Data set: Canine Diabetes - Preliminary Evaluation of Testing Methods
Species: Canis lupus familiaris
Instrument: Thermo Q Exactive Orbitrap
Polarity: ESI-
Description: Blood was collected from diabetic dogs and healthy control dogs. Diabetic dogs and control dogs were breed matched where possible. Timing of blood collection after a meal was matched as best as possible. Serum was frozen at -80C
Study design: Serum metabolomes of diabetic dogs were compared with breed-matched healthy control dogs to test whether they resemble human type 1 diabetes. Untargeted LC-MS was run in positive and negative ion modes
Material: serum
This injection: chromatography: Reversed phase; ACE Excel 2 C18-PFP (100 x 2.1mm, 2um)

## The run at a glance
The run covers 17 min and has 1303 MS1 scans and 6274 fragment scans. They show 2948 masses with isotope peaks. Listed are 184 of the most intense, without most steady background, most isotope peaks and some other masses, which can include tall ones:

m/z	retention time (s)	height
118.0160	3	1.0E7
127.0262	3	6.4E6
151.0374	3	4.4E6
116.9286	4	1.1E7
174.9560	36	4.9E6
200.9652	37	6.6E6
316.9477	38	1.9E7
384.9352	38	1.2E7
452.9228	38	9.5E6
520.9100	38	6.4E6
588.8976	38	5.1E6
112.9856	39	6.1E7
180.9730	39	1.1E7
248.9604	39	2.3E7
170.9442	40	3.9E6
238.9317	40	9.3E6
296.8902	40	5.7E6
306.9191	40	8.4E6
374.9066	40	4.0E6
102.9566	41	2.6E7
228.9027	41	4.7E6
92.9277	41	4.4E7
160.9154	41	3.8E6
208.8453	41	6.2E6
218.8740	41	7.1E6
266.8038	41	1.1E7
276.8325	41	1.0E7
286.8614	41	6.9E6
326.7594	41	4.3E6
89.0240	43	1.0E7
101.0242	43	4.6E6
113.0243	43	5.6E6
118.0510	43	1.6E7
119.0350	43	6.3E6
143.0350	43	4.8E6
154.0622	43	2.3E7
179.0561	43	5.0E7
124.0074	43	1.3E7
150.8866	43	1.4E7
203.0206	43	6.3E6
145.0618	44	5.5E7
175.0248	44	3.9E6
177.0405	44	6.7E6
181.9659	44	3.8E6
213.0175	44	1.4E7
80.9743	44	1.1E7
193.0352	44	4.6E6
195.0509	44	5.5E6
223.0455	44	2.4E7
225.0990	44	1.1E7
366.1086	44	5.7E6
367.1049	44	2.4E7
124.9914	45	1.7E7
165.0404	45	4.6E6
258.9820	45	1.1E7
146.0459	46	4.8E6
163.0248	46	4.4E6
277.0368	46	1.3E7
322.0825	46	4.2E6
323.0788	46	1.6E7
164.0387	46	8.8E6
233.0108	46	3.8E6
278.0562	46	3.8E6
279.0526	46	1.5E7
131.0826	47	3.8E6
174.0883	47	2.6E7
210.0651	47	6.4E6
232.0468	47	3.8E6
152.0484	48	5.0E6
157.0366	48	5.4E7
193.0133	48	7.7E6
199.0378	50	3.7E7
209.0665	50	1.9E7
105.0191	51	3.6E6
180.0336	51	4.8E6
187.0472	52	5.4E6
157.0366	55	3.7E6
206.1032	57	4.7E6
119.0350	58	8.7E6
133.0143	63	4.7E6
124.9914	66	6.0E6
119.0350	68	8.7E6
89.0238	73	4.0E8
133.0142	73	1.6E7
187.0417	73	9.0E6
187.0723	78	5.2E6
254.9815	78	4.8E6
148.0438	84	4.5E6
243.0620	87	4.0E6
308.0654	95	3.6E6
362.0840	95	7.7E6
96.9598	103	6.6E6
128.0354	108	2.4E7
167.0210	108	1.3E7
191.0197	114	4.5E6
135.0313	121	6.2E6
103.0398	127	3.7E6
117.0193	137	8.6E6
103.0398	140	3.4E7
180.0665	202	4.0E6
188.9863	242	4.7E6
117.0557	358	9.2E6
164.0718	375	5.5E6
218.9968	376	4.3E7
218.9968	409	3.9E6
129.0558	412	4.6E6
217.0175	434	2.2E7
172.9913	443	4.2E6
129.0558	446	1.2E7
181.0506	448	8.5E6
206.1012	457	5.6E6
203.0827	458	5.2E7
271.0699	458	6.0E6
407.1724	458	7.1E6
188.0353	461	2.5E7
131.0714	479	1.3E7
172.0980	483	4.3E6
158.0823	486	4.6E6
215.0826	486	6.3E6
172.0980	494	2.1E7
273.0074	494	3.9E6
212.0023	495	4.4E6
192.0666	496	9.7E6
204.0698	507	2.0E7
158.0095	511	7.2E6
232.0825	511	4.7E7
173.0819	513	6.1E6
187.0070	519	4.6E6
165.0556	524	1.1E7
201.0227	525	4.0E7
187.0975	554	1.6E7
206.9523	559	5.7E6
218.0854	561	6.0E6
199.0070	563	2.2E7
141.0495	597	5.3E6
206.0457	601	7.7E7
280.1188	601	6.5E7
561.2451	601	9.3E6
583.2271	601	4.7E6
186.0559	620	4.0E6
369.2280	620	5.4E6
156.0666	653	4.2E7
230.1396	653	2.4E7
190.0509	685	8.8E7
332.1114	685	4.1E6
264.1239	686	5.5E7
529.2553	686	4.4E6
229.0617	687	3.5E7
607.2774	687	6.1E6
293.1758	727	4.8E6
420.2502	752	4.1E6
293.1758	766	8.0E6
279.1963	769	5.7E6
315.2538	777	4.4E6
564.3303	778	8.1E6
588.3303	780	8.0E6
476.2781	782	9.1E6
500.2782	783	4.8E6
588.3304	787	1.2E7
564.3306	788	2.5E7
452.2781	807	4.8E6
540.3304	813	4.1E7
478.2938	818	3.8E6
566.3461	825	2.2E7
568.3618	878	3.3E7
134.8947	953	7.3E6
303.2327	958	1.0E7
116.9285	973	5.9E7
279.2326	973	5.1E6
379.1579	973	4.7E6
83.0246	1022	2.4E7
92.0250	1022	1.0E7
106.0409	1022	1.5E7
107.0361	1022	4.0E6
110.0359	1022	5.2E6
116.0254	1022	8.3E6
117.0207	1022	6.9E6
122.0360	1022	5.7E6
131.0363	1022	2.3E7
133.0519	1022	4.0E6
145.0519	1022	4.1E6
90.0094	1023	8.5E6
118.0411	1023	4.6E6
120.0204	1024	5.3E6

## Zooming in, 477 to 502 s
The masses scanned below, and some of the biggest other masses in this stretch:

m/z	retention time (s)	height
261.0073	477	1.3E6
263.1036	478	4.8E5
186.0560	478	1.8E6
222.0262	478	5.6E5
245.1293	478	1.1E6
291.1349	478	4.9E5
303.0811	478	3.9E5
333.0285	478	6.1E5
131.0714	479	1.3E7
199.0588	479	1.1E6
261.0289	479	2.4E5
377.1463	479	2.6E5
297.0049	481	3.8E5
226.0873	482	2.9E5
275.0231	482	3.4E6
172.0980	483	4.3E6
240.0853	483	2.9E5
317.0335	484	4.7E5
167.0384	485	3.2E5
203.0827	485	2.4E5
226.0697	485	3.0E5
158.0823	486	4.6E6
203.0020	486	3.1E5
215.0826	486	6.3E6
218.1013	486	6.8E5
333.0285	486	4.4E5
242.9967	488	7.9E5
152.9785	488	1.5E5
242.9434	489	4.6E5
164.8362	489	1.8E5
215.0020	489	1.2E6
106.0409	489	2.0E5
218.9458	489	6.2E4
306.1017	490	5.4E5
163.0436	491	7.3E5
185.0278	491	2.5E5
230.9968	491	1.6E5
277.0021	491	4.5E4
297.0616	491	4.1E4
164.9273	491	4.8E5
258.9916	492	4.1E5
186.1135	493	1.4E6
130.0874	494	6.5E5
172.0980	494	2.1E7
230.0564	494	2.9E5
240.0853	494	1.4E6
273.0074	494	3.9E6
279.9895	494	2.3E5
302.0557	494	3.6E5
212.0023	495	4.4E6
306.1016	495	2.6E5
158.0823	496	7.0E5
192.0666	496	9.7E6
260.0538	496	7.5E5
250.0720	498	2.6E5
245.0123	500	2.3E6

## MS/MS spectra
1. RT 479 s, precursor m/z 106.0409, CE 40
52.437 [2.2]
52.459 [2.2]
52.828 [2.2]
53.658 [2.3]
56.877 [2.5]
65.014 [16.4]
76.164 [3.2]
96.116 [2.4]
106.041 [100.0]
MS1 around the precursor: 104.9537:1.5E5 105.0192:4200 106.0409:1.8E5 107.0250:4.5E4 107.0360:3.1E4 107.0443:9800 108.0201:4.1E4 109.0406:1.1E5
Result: The ion is C5H4N3-. A better scan would help confirm this.

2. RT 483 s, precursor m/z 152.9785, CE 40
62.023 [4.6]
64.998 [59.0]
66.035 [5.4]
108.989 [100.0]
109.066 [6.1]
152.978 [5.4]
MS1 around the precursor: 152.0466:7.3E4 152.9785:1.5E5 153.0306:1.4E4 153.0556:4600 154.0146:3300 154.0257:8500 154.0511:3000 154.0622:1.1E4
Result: Reads as inorganic or metal-containing ion. A better scan would help confirm this.

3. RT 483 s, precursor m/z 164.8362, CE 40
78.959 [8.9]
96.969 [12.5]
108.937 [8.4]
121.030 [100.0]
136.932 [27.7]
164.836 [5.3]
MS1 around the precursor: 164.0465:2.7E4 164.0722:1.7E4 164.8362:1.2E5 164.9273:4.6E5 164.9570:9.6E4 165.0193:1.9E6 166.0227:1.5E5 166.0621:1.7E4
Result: Reads as inorganic or metal-containing ion. The spectrum may be mixed.

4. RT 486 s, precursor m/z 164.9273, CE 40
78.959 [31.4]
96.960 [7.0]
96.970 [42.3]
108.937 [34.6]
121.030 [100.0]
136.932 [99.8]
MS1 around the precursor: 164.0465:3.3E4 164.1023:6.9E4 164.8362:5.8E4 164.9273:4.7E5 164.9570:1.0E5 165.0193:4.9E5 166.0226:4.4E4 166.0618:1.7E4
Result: Reads as inorganic or metal-containing ion. The spectrum may be mixed.

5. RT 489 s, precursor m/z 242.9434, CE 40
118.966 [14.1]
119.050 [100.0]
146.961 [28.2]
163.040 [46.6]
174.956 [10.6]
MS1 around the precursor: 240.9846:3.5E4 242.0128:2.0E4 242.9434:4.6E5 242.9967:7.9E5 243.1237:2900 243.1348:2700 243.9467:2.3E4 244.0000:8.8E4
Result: Reads as inorganic or metal-containing ion. A better scan would help confirm this. The spectrum may be mixed.

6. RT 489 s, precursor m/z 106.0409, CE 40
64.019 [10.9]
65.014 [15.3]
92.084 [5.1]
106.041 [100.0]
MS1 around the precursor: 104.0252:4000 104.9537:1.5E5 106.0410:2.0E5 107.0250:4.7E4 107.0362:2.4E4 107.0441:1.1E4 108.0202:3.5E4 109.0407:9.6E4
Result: Likely formula C5H5N3 ([M-H]-, ion C5H4N3-).
Possible structures for C5H5N3 [M-H]- (probability): 2-(1-aminoethylidene)propanedinitrile, CC(N)=C(C#N)C#N 0.06 | CC(CC#N)=NC#N (in silico) 0.05 | something else 0.89
Peak formulas, by exact mass: 64.019 C4H2N- (CH2N2 lost) | 65.014 C3HN2- (C2H3N lost) | 106.041 C5H4N3- (precursor)

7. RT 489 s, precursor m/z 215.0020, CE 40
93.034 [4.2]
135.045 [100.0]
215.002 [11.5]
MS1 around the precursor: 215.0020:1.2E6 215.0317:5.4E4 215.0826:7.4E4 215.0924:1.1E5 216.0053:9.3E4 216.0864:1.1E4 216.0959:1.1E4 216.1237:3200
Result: Likely formula C8H8O5S ([M-H]-, ion C8H7O5S-).
Peak formulas, by exact mass: 93.034 C6H5O- | 135.045 C8H7O2- (SO3 lost) | 215.002 C8H7O5S- (precursor)

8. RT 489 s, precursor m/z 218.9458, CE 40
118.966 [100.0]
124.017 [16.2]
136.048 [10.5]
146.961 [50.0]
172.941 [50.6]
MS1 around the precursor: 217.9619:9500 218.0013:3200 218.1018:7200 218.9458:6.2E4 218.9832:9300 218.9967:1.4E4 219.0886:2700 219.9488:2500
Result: Reads as inorganic or metal-containing ion.

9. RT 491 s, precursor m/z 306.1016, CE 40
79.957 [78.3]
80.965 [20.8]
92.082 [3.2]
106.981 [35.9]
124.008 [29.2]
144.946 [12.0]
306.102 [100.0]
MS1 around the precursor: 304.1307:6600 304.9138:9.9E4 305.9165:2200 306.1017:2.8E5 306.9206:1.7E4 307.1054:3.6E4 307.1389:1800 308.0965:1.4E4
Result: Likely formula C12H21NO6S ([M-H]-, ion C12H20NO6S-).
Peak formulas, by exact mass: 80.965 HO3S- | 106.981 C2H3O3S- | 124.008 C2H6NO3S- | 306.102 C12H20NO6S- (precursor)

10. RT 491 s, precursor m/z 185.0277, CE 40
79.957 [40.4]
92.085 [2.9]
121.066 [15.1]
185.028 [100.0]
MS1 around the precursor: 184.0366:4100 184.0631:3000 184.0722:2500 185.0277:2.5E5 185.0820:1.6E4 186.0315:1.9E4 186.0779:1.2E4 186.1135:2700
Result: Likely formula C8H10O3S ([M-H]-, ion C8H9O3S-). Likely class: Benzene and substituted derivatives.
Possible structures for C8H10O3S [M-H]- (probability): 2-ethylbenzenesulfonic acid, CCc1ccccc1S(=O)(=O)O 0.38 | 4-ethylphenylsulfonic acid, CCc1ccc(S(=O)(=O)O)cc1 0.13 | something else 0.49
Peak formulas, by exact mass: 121.066 C8H9O- (O2S lost) | 185.028 C8H9O3S- (precursor)

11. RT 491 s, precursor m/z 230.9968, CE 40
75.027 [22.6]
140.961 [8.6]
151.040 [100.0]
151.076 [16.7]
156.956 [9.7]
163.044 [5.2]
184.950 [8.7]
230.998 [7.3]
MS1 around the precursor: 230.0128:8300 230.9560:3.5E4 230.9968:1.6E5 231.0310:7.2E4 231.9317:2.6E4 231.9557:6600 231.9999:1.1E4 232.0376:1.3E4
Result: Tentatively 2-[4-(sulfooxy)phenyl]acetic acid, O=C(O)Cc1ccc(OS(=O)(=O)O)cc1 or a related isomer (C8H8O6S, [M-H]-). Likely class: Organic sulfuric acids and derivatives.
Possible structures for C8H8O6S [M-H]- (probability): 2-[4-(sulfooxy)phenyl]acetic acid, O=C(O)Cc1ccc(OS(=O)(=O)O)cc1 0.39 | 2-Hydroxyphenylacetic acid sulfate, O=C(O)Cc1ccccc1OS(=O)(=O)O 0.03 | something else 0.58
Peak formulas, by exact mass: 151.040 C8H7O3- (SO3 lost) | 230.998 C8H7O6S- (precursor)

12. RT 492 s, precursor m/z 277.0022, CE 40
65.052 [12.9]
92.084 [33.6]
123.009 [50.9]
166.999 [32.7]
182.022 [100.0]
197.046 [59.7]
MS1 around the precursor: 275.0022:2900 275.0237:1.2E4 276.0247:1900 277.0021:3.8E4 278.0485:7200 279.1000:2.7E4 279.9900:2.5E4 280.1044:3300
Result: The ion is C9H9O8S-. Likely class: Benzene and substituted derivatives.
Peak formulas, by exact mass: 182.022 C8H6O5-• | 197.046 C9H9O5- (SO3 lost)

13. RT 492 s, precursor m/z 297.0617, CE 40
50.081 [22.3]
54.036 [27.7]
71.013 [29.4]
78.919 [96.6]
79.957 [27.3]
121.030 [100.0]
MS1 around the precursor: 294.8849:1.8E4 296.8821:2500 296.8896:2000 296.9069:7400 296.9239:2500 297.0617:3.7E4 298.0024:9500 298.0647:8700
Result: The ion is C13H13O8-. A better scan would help confirm this. Some main peaks are unassigned, so the spectrum may be mixed.

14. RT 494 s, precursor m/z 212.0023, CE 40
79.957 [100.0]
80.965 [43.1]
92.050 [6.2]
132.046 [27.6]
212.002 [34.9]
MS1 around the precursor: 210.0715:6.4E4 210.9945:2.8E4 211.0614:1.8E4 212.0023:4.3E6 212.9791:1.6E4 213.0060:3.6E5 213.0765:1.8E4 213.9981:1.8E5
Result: [M-H]-, C8H7NO4S, O=S(=O)(O)Oc1c[nH]c2ccccc12, Indoxyl sulfate [level 2]. Belongs to Organic sulfuric acids and derivatives.
Peak formulas, by exact mass: 80.965 HO3S- | 92.050 C6H6N- | 132.046 C8H6NO- (SO3 lost) | 212.002 C8H6NO4S- (precursor)

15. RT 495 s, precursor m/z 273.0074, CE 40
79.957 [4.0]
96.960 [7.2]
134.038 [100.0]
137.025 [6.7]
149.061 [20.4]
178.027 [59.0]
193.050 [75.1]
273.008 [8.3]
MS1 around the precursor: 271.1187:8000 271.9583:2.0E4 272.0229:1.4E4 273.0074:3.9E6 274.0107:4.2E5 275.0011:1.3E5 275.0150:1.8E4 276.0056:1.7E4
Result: Tentatively ferulic acid 4-sulfate, COc1cc(C=CC(=O)O)ccc1OS(=O)(=O)O (C10H10O7S, [M-H]-). Likely class: Cinnamic acids and derivatives.
Possible structures for C10H10O7S [M-H]- (probability): ferulic acid 4-sulfate, COc1cc(C=CC(=O)O)ccc1OS(=O)(=O)O 0.56 | Isoferulic acid 3-sulfate, COc1ccc(C=CC(=O)O)cc1OS(=O)(=O)O 0.09 | something else 0.35
Peak formulas, by exact mass: 96.960 HO4S- | 134.038 C8H6O2-• | 137.025 C7H5O3- | 149.061 C9H9O2- | 178.027 C9H6O4-• | 193.050 C10H9O4- (SO3 lost) | 273.008 C10H9O7S- (precursor)

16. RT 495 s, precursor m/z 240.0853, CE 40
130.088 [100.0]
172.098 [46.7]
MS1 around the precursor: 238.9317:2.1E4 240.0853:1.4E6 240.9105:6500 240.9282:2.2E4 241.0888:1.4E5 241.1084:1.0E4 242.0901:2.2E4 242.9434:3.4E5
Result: Likely formula C8H15NO3 ([M-H+HCOONa]-, ion C9H15NNaO5-). Likely class: Carboxylic acids and derivatives. This ion alone may not settle the call.
Peak formulas, by exact mass: 130.088 C6H12NO2- | 172.098 C8H14NO3- (CHNaO2 lost)

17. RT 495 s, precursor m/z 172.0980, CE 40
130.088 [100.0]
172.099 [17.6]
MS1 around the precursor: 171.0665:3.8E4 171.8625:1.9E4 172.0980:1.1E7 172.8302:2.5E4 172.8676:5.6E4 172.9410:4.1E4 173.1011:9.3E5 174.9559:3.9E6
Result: Comes out with scan 16, and together they fit one molecule, C8H15NO3, as [M-H+HCOONa]- there and [M-H]- here. Tentatively N-acetyl-l-leucine, CC(=O)NC(CC(C)C)C(=O)O or a related isomer (C8H15NO3, [M-H]-). Likely class: Carboxylic acids and derivatives.
Peak formulas, by exact mass: 130.088 C6H12NO2- (C2H2O lost) | 172.099 C8H14NO3- (precursor)

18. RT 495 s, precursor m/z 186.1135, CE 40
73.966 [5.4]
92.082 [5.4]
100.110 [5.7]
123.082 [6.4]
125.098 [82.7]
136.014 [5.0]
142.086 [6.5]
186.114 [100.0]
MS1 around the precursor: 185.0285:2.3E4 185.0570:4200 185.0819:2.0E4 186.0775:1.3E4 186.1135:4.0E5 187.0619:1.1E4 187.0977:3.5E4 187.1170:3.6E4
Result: Likely formula C9H17NO3 ([M-H]-, ion C9H16NO3-).
Possible structures for C9H17NO3 [M-H]- (probability): 2-Amino-8-oxononanoic acid, CC(=O)CCCCCC(N)C(=O)O 0.12 | something else 0.88
Peak formulas, by exact mass: 123.082 C8H11O- (CH5NO2 lost) | 125.098 C8H13O- (CH3NO2 lost) | 142.086 C7H12NO2- (C2H4O lost) | 186.114 C9H16NO3- (precursor)

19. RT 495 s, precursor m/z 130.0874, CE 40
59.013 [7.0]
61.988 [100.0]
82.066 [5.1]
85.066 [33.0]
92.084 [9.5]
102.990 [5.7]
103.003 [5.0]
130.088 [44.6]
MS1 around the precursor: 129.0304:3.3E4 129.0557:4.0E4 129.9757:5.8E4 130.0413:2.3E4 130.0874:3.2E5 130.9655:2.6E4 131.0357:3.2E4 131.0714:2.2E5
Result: Elutes with scan 17, whose fragments include this mass, so it may be a piece broken off in the ion source. Without that clue: The ion is C6H12NO2-. Some main peaks are unassigned, so the spectrum may be mixed.

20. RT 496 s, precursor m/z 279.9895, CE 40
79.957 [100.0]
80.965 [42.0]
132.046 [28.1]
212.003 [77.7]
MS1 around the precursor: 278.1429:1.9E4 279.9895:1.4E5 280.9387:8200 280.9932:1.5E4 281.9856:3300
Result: Appears at about the same time as scan 14, and together they fit one molecule, C8H7NO4S, as [M-H]- there and [M-H+HCOONa]- here. Tentatively Indoxyl sulfate, O=S(=O)(O)Oc1c[nH]c2ccccc12 (C8H7NO4S, [M-H+HCOONa]-). Likely class: Organic sulfuric acids and derivatives. This ion alone may not settle the call.
Peak formulas, by exact mass: 80.965 HO3S- | 132.046 C8H6NO- | 212.003 C8H6NO4S- (CHNaO2 lost)

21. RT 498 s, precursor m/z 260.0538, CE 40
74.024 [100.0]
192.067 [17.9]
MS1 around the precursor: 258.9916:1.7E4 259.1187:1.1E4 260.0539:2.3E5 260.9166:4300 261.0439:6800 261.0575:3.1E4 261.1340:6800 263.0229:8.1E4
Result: Likely Phenylacetylglycine, O=C(O)CNC(=O)Cc1ccccc1 (C10H11NO3, [M-H+HCOONa]-). This ion alone may not settle the call.
Peak formulas, by exact mass: 74.024 C2H4NO2- glycinate | 192.067 C10H10NO3- (CHNaO2 lost)

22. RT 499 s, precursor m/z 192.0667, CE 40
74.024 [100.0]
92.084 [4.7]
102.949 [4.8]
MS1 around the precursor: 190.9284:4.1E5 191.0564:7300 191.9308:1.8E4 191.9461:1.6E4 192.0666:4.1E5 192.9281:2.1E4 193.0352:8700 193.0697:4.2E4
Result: Elutes with scan 21, and together they fit one molecule, C10H11NO3, as [M-H+HCOONa]- there and [M-H]- here. Likely Phenylacetylglycine, O=C(O)CNC(=O)Cc1ccccc1 (C10H11NO3, [M-H]-).
Possible structures for C10H11NO3 [M-H]- (probability): Phenylacetylglycine, O=C(O)CNC(=O)Cc1ccccc1 0.75 | something else 0.25
Peak formulas, by exact mass: 74.024 C2H4NO2- glycinate

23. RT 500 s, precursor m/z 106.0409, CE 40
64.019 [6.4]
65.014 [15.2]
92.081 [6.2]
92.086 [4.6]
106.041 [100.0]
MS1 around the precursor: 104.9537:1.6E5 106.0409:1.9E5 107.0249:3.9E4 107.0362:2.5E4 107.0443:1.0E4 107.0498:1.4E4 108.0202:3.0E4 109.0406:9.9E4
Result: Likely formula C5H5N3 ([M-H]-, ion C5H4N3-).
Possible structures for C5H5N3 [M-H]- (probability): 2-(1-aminoethylidene)propanedinitrile, CC(N)=C(C#N)C#N 0.06 | CC(CC#N)=NC#N (in silico) 0.05 | something else 0.89
Peak formulas, by exact mass: 64.019 C4H2N- (CH2N2 lost) | 65.014 C3HN2- (C2H3N lost) | 106.041 C5H4N3- (precursor)

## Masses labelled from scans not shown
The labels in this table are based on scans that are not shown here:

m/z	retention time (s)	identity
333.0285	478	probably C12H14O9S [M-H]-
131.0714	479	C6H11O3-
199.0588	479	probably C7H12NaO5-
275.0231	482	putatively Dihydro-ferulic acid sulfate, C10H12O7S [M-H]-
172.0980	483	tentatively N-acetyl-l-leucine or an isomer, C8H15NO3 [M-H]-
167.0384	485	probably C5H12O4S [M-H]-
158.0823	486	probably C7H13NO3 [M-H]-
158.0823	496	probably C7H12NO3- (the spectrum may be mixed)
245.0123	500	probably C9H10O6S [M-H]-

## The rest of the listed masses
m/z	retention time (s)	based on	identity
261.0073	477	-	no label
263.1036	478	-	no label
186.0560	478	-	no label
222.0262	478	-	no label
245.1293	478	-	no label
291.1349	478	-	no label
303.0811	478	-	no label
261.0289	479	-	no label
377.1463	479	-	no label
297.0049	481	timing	probably [M+Na-2H]- of the molecule that gives 275.0231 (putatively Dihydro-ferulic acid sulfate)
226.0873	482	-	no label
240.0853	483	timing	probably [M-H+HCOONa]- of the molecule that gives 172.0980 (tentatively N-acetyl-l-leucine or an isomer)
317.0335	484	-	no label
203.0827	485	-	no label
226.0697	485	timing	probably [M-H+HCOONa]- of the molecule that gives 158.0823 (C7H13NO3)
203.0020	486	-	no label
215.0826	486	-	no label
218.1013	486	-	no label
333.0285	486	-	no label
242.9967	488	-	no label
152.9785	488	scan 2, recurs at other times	probably an inorganic or metal-containing ion (perhaps background, or a peak's tail)
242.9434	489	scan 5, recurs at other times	probably an inorganic or metal-containing ion (perhaps background, or a peak's tail)
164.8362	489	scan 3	probably an inorganic or metal-containing ion
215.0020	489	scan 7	probably C8H8O5S [M-H]-
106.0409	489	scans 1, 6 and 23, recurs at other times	probably C5H5N3 [M-H]- (perhaps background, or a peak's tail)
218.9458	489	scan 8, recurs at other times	probably an inorganic or metal-containing ion (perhaps background, or a peak's tail)
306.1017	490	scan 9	probably C12H21NO6S [M-H]-
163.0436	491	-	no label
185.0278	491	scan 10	probably C8H10O3S [M-H]-
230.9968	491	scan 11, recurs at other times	tentatively 2-[4-(sulfooxy)phenyl]acetic acid or an isomer, C8H8O6S [M-H]- (perhaps background, or a peak's tail)
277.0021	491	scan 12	C9H9O8S-
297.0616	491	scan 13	probably C13H13O8- (the spectrum may be mixed)
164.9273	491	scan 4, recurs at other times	probably an inorganic or metal-containing ion (perhaps background, or a peak's tail)
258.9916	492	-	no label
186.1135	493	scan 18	probably C9H17NO3 [M-H]-
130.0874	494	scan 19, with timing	C6H12NO2-, probably an in-source fragment of the molecule that gives 172.0980 (tentatively N-acetyl-l-leucine or an isomer)
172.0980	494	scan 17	tentatively N-acetyl-l-leucine or an isomer, C8H15NO3 [M-H]-
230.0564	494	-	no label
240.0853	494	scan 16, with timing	probably [M-H+HCOONa]- of the molecule that gives 172.0980 (tentatively N-acetyl-l-leucine or an isomer)
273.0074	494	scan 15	tentatively ferulic acid 4-sulfate, C10H10O7S [M-H]-
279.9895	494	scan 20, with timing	probably [M-H+HCOONa]- of the molecule that gives 212.0023 (putatively Indoxyl sulfate)
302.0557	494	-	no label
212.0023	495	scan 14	putatively Indoxyl sulfate, C8H7NO4S [M-H]-
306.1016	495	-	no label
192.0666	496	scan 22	likely Phenylacetylglycine, C10H11NO3 [M-H]-
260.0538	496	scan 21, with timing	probably [M-H+HCOONa]- of the molecule that gives 192.0666 (likely Phenylacetylglycine)
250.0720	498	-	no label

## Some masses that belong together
- At 482 s, 2 masses probably come from one molecule, putatively Dihydro-ferulic acid sulfate (C10H12O7S): 275.0231 [M-H]- and 297.0049 [M+Na-2H]-.
- At 483 s, 2 masses probably come from one molecule, tentatively N-acetyl-l-leucine or an isomer (C8H15NO3): 172.0980 [M-H]- and 240.0853 [M-H+HCOONa]-.
- At 486 s, 2 masses probably come from one molecule, C7H13NO3: 158.0823 [M-H]- and 226.0697 [M-H+HCOONa]-.
- At 494 s, 3 masses probably come from one molecule, tentatively N-acetyl-l-leucine or an isomer (C8H15NO3): 172.0980 [M-H]-, 240.0853 [M-H+HCOONa]- and 130.0874 fragment.
- At 495 s, 2 masses probably come from one molecule, putatively Indoxyl sulfate (C8H7NO4S): 212.0023 [M-H]- and 279.9895 [M-H+HCOONa]-.
- At 496 s, 2 masses probably come from one molecule, likely Phenylacetylglycine (C10H11NO3): 192.0666 [M-H]- and 260.0538 [M-H+HCOONa]-.